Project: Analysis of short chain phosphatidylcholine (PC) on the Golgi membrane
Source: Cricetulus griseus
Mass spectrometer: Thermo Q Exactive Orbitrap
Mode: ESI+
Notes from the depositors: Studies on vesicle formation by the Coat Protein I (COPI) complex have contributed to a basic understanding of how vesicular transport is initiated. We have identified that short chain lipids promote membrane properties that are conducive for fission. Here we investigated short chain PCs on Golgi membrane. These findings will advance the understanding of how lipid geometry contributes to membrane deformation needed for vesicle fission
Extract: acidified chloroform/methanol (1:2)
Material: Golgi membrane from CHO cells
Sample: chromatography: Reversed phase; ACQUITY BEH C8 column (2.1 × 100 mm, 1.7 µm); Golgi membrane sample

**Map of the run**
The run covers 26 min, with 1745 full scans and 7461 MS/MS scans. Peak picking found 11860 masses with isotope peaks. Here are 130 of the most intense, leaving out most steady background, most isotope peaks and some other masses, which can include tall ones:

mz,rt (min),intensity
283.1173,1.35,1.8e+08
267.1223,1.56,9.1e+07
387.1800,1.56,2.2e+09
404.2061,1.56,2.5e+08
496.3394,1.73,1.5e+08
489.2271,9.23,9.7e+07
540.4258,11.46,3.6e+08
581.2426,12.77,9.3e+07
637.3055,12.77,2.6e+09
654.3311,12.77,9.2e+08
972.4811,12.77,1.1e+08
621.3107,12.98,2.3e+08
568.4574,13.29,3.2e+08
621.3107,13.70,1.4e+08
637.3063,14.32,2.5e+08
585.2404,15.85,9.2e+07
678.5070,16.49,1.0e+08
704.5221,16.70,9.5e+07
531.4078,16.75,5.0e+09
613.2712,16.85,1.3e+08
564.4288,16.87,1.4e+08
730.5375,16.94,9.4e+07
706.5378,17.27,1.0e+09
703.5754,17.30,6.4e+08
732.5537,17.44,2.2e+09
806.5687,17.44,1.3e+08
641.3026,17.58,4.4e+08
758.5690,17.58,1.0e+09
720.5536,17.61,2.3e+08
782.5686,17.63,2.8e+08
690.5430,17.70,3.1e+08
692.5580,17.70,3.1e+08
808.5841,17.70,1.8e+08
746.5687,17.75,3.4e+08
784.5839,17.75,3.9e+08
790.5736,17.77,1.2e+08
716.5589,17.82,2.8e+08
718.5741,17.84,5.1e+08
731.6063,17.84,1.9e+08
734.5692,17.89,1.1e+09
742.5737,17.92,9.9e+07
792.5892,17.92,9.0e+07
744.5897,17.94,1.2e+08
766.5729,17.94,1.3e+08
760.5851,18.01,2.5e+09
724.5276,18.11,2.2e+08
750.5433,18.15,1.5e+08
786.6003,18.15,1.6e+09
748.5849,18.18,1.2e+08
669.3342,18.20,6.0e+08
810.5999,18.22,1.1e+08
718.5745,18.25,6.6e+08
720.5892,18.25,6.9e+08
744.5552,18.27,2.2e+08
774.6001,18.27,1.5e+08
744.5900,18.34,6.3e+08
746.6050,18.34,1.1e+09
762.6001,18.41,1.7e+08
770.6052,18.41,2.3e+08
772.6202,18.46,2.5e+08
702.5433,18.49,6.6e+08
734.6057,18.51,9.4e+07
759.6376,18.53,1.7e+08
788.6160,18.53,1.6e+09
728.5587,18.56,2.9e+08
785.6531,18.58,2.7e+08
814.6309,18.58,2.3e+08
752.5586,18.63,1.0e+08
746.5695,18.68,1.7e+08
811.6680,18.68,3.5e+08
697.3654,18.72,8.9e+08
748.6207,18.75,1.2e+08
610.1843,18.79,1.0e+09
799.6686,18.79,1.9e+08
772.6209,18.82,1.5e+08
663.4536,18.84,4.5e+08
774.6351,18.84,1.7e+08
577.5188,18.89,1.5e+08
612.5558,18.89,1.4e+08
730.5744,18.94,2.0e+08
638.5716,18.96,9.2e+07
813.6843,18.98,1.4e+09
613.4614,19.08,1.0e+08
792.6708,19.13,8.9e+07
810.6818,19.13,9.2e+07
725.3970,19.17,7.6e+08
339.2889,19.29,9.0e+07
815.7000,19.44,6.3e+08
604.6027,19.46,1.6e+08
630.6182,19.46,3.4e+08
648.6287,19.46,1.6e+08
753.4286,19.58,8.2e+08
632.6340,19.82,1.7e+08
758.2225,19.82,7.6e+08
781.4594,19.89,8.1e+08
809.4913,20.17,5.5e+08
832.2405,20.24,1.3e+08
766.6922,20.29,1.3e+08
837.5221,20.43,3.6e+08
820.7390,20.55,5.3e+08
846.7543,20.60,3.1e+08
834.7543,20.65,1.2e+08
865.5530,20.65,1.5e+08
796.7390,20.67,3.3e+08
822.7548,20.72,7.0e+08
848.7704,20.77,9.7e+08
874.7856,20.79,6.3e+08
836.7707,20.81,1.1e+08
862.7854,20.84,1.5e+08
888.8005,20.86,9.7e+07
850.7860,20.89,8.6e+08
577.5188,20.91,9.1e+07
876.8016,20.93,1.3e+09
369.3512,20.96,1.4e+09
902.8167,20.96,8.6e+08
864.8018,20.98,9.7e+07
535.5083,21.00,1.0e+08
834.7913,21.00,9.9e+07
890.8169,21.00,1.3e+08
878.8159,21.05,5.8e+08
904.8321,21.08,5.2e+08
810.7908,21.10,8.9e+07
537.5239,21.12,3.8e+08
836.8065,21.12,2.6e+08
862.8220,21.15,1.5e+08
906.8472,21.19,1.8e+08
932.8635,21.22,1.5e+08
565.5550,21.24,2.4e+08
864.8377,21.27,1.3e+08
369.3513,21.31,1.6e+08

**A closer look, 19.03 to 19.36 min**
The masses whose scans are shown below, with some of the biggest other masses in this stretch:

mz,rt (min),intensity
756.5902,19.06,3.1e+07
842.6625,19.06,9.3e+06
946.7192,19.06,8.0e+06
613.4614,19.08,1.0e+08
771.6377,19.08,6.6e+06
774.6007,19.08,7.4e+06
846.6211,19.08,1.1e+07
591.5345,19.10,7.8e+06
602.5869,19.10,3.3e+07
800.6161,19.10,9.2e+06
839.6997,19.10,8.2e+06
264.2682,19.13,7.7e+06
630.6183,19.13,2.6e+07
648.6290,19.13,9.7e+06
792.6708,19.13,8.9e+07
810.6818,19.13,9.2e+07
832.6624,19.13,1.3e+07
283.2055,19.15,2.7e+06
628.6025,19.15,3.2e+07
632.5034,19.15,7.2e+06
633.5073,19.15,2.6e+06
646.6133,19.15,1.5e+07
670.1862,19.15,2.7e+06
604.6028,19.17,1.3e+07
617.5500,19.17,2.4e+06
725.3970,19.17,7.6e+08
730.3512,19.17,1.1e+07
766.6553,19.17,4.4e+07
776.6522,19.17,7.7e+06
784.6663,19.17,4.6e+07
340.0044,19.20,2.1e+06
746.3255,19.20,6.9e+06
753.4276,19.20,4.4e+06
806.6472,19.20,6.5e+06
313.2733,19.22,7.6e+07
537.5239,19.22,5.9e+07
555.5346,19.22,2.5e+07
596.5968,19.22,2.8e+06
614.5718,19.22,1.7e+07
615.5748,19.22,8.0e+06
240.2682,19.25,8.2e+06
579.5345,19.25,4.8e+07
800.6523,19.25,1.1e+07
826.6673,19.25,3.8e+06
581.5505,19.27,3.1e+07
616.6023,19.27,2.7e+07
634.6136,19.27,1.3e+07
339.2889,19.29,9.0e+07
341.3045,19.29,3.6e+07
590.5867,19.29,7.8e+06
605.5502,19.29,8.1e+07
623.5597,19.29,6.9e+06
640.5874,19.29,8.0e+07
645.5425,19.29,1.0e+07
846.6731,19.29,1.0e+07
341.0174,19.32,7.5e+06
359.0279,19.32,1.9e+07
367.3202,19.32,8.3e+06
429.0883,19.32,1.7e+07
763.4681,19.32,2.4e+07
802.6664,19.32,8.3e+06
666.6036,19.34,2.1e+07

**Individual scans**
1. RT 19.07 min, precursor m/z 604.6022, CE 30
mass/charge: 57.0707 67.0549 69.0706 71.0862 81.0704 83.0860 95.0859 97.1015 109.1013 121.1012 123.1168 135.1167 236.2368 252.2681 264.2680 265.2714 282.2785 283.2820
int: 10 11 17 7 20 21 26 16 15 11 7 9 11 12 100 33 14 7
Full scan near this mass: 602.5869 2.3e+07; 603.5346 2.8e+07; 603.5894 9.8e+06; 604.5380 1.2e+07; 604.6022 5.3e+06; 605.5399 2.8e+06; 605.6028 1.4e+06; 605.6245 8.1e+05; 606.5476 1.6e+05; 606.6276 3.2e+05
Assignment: Ion formula C40H78NO2+; adduct and structure open. (p = 1.00) The spectrum may be mixed.
Peak formulas, by exact mass: m/z 57.0707 C4H9+ | m/z 67.0549 C5H7+ | m/z 69.0706 C5H9+ | m/z 71.0862 C5H11+ | m/z 81.0704 C6H9+ | m/z 83.0860 C6H11+ | m/z 95.0859 C7H11+ | m/z 97.1015 C7H13+ | m/z 109.1013 C8H13+ | m/z 121.1012 C9H13+ | m/z 135.1167 C10H15+ | m/z 236.2368 C16H30N+ | m/z 252.2681 C17H34N+

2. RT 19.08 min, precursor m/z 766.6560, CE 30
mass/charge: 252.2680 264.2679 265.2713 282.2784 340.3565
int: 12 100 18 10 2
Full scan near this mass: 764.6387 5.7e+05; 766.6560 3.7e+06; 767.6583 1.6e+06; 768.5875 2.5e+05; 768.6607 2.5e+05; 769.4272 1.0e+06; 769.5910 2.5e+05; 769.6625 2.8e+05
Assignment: Ion formula C46H88NO7+; adduct and structure open.

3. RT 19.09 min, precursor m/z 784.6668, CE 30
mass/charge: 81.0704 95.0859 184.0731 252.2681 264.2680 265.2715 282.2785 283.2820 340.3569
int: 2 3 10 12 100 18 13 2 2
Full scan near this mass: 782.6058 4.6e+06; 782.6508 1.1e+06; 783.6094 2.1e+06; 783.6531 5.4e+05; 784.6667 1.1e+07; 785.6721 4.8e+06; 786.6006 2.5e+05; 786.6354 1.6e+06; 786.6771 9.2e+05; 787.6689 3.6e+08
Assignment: HexCer 18:1;O2/22:0, C46H89NO8, [M+H]+; hexosylceramide by its class-specific fragments.

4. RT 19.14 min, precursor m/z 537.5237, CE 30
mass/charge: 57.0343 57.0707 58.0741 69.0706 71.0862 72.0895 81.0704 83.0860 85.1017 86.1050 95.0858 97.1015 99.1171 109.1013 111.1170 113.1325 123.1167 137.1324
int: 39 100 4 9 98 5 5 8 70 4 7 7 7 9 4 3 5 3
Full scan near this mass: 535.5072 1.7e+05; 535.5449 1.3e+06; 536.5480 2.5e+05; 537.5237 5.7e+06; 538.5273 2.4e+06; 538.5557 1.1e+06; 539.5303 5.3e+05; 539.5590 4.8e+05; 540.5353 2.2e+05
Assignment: Ion formula probably C35H69O3+. (p = 0.60).
Peak formulas, by exact mass: m/z 57.0343 C3H5O+ | m/z 57.0707 C4H9+ | m/z 69.0706 C5H9+ | m/z 71.0862 C5H11+ | m/z 81.0704 C6H9+ | m/z 83.0860 C6H11+ | m/z 85.1017 C6H13+ | m/z 95.0858 C7H11+ | m/z 97.1015 C7H13+ | m/z 99.1171 C7H15+ | m/z 109.1013 C8H13+ | m/z 111.1170 C8H15+

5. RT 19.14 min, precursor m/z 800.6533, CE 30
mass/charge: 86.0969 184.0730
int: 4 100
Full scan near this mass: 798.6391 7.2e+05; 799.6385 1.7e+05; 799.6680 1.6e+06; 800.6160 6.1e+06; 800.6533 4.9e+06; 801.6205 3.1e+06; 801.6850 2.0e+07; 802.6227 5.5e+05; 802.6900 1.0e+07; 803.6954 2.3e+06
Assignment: Probably PC O-38:2, C46H90NO7P, as [M+H]+. (p = 0.86) The spectrum may be mixed.
Peak formulas, by exact mass: m/z 86.0969 C5H12N+ | m/z 184.0730 C5H15NO4P+

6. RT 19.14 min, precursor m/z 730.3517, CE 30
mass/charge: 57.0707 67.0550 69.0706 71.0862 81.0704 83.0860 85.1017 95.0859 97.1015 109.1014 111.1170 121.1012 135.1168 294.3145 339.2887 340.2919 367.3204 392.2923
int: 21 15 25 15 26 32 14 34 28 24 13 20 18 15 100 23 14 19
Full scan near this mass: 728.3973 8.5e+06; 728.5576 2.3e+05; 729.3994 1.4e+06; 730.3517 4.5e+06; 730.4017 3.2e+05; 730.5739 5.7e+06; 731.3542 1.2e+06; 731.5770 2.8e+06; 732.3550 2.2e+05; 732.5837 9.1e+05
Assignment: By mass alone: 135.1168 C10H15+, 121.1012 C9H13+, 111.1170 C8H15+, 109.1014 C8H13+, 97.1015 C7H13+, 95.0859 C7H11+, 85.1017 C6H13+, 83.0860 C6H11+, 81.0704 C6H9+, 71.0862 C5H11+, 69.0706 C5H9+, 67.0550 C5H7+. No formula scored well. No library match. The spectrum may be mixed.

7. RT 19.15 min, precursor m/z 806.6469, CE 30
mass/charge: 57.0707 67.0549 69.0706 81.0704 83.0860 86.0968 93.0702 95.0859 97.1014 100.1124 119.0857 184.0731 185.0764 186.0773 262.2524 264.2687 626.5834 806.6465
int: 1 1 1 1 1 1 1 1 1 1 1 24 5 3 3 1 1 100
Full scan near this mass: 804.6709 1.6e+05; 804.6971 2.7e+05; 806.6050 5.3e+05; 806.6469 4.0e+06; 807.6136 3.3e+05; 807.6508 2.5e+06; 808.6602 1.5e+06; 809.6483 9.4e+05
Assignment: Comes out with scan 3, and together they fit one molecule, C46H89NO8, as [M+H]+ there and [M+Na]+ here. Without that clue: By mass alone: 95.0859 C7H11+, 93.0702 C7H9+, 86.0968 C5H12N+, 83.0860 C6H11+, 81.0704 C6H9+, 69.0706 C5H9+, 67.0549 C5H7+. No formula scored well. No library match.

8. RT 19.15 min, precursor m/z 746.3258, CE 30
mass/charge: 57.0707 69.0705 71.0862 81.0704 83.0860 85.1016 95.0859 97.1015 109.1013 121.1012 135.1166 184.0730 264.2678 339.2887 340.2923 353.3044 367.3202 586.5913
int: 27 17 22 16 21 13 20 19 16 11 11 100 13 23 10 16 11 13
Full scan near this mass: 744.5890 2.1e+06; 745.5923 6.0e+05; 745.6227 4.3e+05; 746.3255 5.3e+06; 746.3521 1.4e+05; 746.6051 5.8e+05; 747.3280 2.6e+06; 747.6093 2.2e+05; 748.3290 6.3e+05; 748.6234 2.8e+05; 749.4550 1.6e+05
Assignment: By mass alone: 135.1166 C10H15+, 121.1012 C9H13+, 109.1013 C8H13+, 97.1015 C7H13+, 95.0859 C7H11+, 85.1016 C6H13+, 83.0860 C6H11+, 81.0704 C6H9+, 71.0862 C5H11+, 69.0705 C5H9+. Tentative formulas, best first: C38H49N3NaO11+ 0.12. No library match.

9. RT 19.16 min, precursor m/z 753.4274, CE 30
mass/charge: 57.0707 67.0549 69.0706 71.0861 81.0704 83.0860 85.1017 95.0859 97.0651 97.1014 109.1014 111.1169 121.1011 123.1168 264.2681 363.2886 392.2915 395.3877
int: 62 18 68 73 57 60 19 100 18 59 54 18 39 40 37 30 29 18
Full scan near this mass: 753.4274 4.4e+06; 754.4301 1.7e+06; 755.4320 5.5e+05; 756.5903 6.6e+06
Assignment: Likely Emmyguyacin A, CCCCCC(CCCCCCCCCCCCCCCC(=O)OC1C(O)C(CO)OC(OC2OC(CO)C(O)C(O)C2O)C1O)OC(=O)C(=O)O or a close isomer (C36H64O16, [M+H]+). (p = 0.71).
Peak formulas, by exact mass: m/z 57.0707 C4H9+ | m/z 67.0549 C5H7+ | m/z 69.0706 C5H9+ | m/z 71.0861 C5H11+ | m/z 81.0704 C6H9+ | m/z 83.0860 C6H11+ | m/z 85.1017 C6H13+ | m/z 95.0859 C7H11+ | m/z 97.0651 C6H9O+ | m/z 97.1014 C7H13+ | m/z 109.1014 C8H13+ | m/z 111.1169 C8H15+ | m/z 121.1011 C9H13+ | m/z 392.2915 C24H40O4+• | m/z 395.3877 C26H51O2+

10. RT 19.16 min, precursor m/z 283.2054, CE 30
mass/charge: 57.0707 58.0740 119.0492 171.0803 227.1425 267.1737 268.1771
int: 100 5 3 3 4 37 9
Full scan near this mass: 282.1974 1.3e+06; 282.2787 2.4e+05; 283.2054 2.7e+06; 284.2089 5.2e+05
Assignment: Ion C20H27O+, likely [M+H]+ of C20H26O; structure open. (p = 0.98).
Peak formulas, by exact mass: m/z 57.0707 C4H9+ | m/z 227.1425 C16H19O+ (C4H8 lost)
Chance of each structure for C20H26O [M+H]+: 19% 1-tert-butyl-4-(4-tert-butylphenoxy)benzene, CC(C)(C)c1ccc(Oc2ccc(C(C)(C)C)cc2)cc1 | 81% not listed

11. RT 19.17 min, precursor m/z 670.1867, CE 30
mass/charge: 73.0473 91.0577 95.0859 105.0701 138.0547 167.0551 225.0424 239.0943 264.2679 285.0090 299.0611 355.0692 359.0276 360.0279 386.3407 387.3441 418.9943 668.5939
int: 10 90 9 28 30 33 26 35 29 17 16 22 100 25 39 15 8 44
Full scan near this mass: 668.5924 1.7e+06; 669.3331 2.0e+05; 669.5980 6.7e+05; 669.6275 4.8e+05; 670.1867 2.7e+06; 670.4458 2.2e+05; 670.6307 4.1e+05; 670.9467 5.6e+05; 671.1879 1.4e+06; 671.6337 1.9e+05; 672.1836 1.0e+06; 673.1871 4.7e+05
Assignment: By mass alone: 105.0701 C8H9+, 95.0859 C7H11+. No formula scored well. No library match.

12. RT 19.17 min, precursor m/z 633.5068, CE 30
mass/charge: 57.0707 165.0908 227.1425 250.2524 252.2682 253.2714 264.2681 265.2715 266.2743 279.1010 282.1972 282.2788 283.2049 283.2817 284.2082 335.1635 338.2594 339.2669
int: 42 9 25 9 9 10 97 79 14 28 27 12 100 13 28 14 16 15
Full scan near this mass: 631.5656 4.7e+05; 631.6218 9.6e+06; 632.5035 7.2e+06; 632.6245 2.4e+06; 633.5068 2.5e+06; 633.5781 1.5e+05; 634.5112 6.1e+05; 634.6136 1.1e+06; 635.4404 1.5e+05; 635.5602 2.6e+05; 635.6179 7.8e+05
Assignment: No formula scored well. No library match.

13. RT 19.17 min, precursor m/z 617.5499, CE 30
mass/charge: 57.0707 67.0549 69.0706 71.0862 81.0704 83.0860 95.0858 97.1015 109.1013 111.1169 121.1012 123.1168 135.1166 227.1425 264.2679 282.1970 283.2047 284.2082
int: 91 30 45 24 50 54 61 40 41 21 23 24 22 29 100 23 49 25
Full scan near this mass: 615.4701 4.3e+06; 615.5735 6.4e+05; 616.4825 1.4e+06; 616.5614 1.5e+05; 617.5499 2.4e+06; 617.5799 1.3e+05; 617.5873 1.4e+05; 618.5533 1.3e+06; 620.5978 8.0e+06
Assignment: By mass alone: 135.1166 C10H15+, 121.1012 C9H13+, 111.1169 C8H15+, 109.1013 C8H13+, 97.1015 C7H13+, 95.0858 C7H11+, 83.0860 C6H11+, 81.0704 C6H9+, 71.0862 C5H11+, 69.0706 C5H9+, 67.0549 C5H7+. No formula scored well. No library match.

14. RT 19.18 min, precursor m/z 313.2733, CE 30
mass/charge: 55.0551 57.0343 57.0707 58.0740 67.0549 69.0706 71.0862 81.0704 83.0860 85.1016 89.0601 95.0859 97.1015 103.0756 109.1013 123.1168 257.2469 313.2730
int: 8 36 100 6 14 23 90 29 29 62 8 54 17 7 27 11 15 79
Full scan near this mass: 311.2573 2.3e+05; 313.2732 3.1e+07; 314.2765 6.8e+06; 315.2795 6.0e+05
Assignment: Ion formula C19H37O3+; adduct and structure open. Possibly formed in the source. (p = 1.00).
Peak formulas, by exact mass: m/z 55.0551 C4H7+ | m/z 57.0343 C3H5O+ | m/z 57.0707 C4H9+ | m/z 67.0549 C5H7+ | m/z 69.0706 C5H9+ | m/z 71.0862 C5H11+ | m/z 81.0704 C6H9+ | m/z 83.0860 C6H11+ | m/z 85.1016 C6H13+ | m/z 95.0859 C7H11+ | m/z 97.1015 C7H13+ | m/z 103.0756 C5H11O2+ | m/z 109.1013 C8H13+ | m/z 313.2730 precursor

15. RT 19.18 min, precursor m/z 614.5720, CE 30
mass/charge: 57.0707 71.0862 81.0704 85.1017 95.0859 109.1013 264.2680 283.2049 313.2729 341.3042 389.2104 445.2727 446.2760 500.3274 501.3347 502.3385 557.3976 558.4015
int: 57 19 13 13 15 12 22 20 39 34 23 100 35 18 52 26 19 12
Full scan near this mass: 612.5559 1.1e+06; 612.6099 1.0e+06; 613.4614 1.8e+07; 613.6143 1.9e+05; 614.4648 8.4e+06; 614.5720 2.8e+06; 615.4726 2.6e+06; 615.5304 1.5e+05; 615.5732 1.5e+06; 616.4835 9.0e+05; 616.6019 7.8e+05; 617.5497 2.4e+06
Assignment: Ion formula probably C37H76NO5+. Some main peaks are unassigned, so the spectrum may be mixed. The spectrum may be mixed.

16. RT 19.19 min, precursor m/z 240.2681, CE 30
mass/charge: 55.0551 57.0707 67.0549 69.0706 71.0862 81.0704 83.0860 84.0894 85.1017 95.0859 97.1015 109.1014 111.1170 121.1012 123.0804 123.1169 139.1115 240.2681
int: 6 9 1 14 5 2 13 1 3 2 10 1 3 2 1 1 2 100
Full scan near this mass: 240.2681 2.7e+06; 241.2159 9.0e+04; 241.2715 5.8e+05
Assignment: Ion formula C16H34N+; adduct and structure open. (p = 1.00).
Peak formulas, by exact mass: m/z 55.0551 C4H7+ (C12H27N lost) | m/z 57.0707 C4H9+ (C12H25N lost) | m/z 67.0549 C5H7+ | m/z 69.0706 C5H9+ (C11H25N lost) | m/z 71.0862 C5H11+ (C11H23N lost) | m/z 81.0704 C6H9+ | m/z 83.0860 C6H11+ (C10H23N lost) | m/z 85.1017 C6H13+ (C10H21N lost) | m/z 95.0859 C7H11+ | m/z 97.1015 C7H13+ (C9H21N lost) | m/z 109.1014 C8H13+ | m/z 111.1170 C8H15+ (C8H19N lost) | m/z 240.2681 precursor

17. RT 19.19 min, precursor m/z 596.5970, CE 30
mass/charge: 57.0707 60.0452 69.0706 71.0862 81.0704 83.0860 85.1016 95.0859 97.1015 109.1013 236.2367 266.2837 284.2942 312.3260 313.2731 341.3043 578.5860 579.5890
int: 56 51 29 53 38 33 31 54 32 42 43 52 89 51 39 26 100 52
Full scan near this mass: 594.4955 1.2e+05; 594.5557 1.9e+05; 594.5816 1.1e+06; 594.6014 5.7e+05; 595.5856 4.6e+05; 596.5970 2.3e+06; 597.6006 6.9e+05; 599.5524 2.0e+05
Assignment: Probably Cer 38:0;O2, C38H77NO3, as [M+H]+. (p = 0.74).
Peak formulas, by exact mass: m/z 57.0707 C4H9+ | m/z 60.0452 C2H6NO+ | m/z 69.0706 C5H9+ | m/z 71.0862 C5H11+ | m/z 81.0704 C6H9+ | m/z 83.0860 C6H11+ | m/z 85.1016 C6H13+ | m/z 95.0859 C7H11+ | m/z 97.1015 C7H13+ | m/z 109.1013 C8H13+ | m/z 312.3260 C20H42NO+ | m/z 578.5860 C38H76NO2+ (H2O lost)

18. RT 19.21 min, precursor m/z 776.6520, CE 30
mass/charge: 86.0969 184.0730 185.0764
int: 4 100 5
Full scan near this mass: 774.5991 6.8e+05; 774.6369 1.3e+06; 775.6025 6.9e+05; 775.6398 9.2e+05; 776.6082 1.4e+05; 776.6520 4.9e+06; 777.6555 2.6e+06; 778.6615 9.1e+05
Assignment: ether phosphatidylcholine; PC O-36:0; C44H90NO7P; [M+H]+.
Peak formulas, by exact mass: m/z 86.0969 C5H12N+ | m/z 184.0730 C5H15NO4P+

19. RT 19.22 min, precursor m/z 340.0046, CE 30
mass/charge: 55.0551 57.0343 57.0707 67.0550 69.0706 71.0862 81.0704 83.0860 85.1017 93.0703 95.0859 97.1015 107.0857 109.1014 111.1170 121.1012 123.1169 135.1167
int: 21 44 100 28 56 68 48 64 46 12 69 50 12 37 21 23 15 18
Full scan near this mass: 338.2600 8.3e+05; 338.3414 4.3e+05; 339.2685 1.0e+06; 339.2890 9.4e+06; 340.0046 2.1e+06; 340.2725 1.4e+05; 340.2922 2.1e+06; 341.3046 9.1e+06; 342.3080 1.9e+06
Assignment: By mass alone: 135.1167 C10H15+, 121.1012 C9H13+, 111.1170 C8H15+, 109.1014 C8H13+, 107.0857 C8H11+, 97.1015 C7H13+, 95.0859 C7H11+, 93.0703 C7H9+, 85.1017 C6H13+, 83.0860 C6H11+, 81.0704 C6H9+, 71.0862 C5H11+, 69.0706 C5H9+, 67.0550 C5H7+. No formula scored well. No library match. The spectrum may be mixed.

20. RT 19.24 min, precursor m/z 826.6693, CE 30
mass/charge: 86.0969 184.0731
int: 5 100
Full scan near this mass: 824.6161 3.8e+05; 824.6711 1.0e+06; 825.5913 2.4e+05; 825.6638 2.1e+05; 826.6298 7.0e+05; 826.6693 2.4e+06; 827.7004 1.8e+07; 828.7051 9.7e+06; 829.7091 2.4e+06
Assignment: ether phosphatidylcholine; PC O-40:3; C48H92NO7P; [M+H]+. Only the total of carbons and double bonds is known.
Peak formulas, by exact mass: m/z 86.0969 C5H12N+ | m/z 184.0731 C5H15NO4P+

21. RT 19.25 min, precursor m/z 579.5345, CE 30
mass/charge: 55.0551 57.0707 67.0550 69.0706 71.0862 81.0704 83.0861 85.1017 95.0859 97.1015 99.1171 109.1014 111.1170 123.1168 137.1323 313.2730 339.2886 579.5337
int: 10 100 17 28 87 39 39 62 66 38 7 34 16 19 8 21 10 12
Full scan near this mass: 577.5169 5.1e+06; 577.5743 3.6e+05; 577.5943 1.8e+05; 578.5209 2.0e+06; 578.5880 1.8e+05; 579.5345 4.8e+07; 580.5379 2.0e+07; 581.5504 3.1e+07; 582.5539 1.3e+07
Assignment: Ion formula C37H71O4+; adduct and structure open. (p = 1.00).
Peak formulas, by exact mass: m/z 55.0551 C4H7+ | m/z 57.0707 C4H9+ | m/z 67.0550 C5H7+ | m/z 69.0706 C5H9+ | m/z 71.0862 C5H11+ | m/z 81.0704 C6H9+ | m/z 83.0861 C6H11+ | m/z 85.1017 C6H13+ | m/z 95.0859 C7H11+ | m/z 97.1015 C7H13+ | m/z 99.1171 C7H15+ | m/z 109.1014 C8H13+ | m/z 111.1170 C8H15+ | m/z 137.1323 C10H17+ | m/z 579.5337 precursor

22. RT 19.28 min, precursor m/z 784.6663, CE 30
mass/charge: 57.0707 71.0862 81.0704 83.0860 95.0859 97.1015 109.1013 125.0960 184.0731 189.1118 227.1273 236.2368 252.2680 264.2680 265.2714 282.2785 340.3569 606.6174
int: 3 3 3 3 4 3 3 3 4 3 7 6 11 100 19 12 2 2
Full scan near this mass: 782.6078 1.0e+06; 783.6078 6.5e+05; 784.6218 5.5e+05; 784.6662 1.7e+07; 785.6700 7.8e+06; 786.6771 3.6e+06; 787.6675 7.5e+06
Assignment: [M+H]+ of HexCer 18:1;O2/22:0, C46H89NO8 (rule-based lipid annotation).
Peak formulas, by exact mass: m/z 227.1273 C12H19O4+ | m/z 236.2368 C16H30N+

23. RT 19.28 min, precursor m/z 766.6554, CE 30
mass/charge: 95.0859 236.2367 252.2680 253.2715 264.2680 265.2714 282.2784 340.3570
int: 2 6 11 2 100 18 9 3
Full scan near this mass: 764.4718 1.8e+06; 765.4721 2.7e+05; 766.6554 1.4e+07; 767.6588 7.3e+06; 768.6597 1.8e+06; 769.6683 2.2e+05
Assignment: Ion formula C46H88NO7+; adduct and structure open.

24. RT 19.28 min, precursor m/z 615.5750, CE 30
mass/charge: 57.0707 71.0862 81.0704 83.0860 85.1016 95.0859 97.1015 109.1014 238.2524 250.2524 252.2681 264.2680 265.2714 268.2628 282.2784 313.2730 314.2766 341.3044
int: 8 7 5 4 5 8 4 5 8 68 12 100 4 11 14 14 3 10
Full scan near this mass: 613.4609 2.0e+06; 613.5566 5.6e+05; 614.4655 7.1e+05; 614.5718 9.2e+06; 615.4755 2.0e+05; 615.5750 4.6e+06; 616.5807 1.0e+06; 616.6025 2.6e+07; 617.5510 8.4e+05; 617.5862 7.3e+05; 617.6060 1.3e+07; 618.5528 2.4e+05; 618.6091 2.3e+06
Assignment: By mass alone: 95.0859 C7H11+, 71.0862 C5H11+. No formula scored well. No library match.

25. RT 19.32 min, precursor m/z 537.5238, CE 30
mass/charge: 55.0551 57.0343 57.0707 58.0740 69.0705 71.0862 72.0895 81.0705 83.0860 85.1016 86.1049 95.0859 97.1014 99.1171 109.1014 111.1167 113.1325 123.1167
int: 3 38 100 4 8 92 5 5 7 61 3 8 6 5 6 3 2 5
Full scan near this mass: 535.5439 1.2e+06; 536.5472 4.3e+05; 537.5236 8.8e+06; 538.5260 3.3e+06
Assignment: Ion formula probably C35H69O3+. (p = 0.60).
Peak formulas, by exact mass: m/z 57.0343 C3H5O+ | m/z 57.0707 C4H9+ | m/z 69.0705 C5H9+ | m/z 71.0862 C5H11+ | m/z 81.0705 C6H9+ | m/z 83.0860 C6H11+ | m/z 85.1016 C6H13+ | m/z 95.0859 C7H11+ | m/z 97.1014 C7H13+ | m/z 99.1171 C7H15+ | m/z 109.1014 C8H13+

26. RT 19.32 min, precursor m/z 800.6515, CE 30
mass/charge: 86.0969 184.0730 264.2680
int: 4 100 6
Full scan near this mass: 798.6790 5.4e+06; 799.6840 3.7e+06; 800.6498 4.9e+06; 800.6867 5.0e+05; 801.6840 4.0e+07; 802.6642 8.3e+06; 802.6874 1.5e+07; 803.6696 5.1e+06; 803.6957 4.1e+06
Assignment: ether phosphatidylcholine; PC O-38:2; C46H90NO7P; [M+H]+.
Peak formulas, by exact mass: m/z 86.0969 C5H12N+ | m/z 184.0730 C5H15NO4P+

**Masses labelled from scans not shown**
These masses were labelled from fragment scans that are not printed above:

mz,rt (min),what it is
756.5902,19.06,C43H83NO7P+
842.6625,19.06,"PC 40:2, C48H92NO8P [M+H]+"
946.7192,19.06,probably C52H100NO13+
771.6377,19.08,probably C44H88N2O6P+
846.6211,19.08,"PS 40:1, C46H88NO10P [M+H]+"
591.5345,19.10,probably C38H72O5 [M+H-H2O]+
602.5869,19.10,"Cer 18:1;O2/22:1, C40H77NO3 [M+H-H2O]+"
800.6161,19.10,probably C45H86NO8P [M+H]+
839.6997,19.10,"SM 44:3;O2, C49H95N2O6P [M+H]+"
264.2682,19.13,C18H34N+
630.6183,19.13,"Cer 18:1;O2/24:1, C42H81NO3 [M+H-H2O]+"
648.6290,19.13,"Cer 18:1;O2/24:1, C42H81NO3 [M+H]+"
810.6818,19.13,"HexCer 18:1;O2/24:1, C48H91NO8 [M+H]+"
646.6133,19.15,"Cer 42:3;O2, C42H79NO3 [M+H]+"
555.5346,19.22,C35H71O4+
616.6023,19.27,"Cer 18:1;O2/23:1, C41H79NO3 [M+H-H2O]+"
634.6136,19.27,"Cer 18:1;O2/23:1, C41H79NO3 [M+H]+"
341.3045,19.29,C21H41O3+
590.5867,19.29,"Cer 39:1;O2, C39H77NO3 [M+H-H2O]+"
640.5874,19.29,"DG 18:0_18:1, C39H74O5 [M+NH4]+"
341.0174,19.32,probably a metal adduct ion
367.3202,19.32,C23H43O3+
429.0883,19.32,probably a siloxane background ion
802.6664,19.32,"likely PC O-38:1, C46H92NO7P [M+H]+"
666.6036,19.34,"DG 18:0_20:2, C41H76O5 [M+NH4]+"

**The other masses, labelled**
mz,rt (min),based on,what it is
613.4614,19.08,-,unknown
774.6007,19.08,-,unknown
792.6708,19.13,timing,probably [M+H-H2O]+ of the molecule that gives 810.6818 (HexCer 18:1;O2/24:1)
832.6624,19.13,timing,probably [M+Na]+ of the molecule that gives 810.6818 (HexCer 18:1;O2/24:1)
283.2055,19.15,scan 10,probably C20H26O [M+H]+
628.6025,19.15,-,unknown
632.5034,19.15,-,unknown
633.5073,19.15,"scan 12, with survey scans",probably an isotope peak of 632.5034
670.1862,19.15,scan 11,unknown
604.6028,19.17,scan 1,C40H78NO2+ (the spectrum may be mixed)
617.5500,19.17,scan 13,unknown
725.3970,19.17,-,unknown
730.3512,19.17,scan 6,unknown
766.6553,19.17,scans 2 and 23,probably C46H88NO7+
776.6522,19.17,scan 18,"PC O-36:0, C44H90NO7P [M+H]+"
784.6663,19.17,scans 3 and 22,"HexCer 18:1;O2/22:0, C46H89NO8 [M+H]+"
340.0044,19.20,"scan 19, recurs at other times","unknown (perhaps background, or a peak's tail)"
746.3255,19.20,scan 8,unknown
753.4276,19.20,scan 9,"likely Emmyguyacin A or an isomer, C36H64O16 [M+H]+"
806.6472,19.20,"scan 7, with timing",probably [M+Na]+ of the molecule that gives 784.6663 (HexCer 18:1;O2/22:0)
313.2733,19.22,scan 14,C19H37O3+
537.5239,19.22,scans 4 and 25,tentatively C35H69O3+
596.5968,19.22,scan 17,"likely Cer 38:0;O2, C38H77NO3 [M+H]+"
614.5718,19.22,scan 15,tentatively C37H76NO5+ (the spectrum may be mixed)
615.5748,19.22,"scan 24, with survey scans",probably an isotope peak of 614.5718
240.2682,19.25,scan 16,C16H34N+
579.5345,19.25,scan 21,C37H71O4+
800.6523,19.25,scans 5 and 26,"likely PC O-38:2, C46H90NO7P [M+H]+ (the spectrum may be mixed)"
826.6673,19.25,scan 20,"PC O-40:3, C48H92NO7P [M+H]+"
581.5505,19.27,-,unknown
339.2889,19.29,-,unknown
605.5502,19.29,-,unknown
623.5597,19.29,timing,probably [M+H]+ of the molecule that gives 640.5874 (DG 18:0_18:1)
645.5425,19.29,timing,probably [M+Na]+ of the molecule that gives 640.5874 (DG 18:0_18:1)
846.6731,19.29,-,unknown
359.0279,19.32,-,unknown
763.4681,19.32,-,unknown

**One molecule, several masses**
- At 19.13 min, 3 masses probably come from one molecule, HexCer 18:1;O2/24:1 (C48H91NO8): 810.6818 [M+H]+, 832.6624 [M+Na]+ and 792.6708 [M+H-H2O]+.
- At 19.17 min, 2 masses probably come from one molecule, HexCer 18:1;O2/22:0 (C46H89NO8): 784.6663 [M+H]+ and 806.6472 [M+Na]+.
- At 19.29 min, 3 masses probably come from one molecule, DG 18:0_18:1 (C39H74O5): 640.5874 [M+NH4]+, 623.5597 [M+H]+ and 645.5425 [M+Na]+.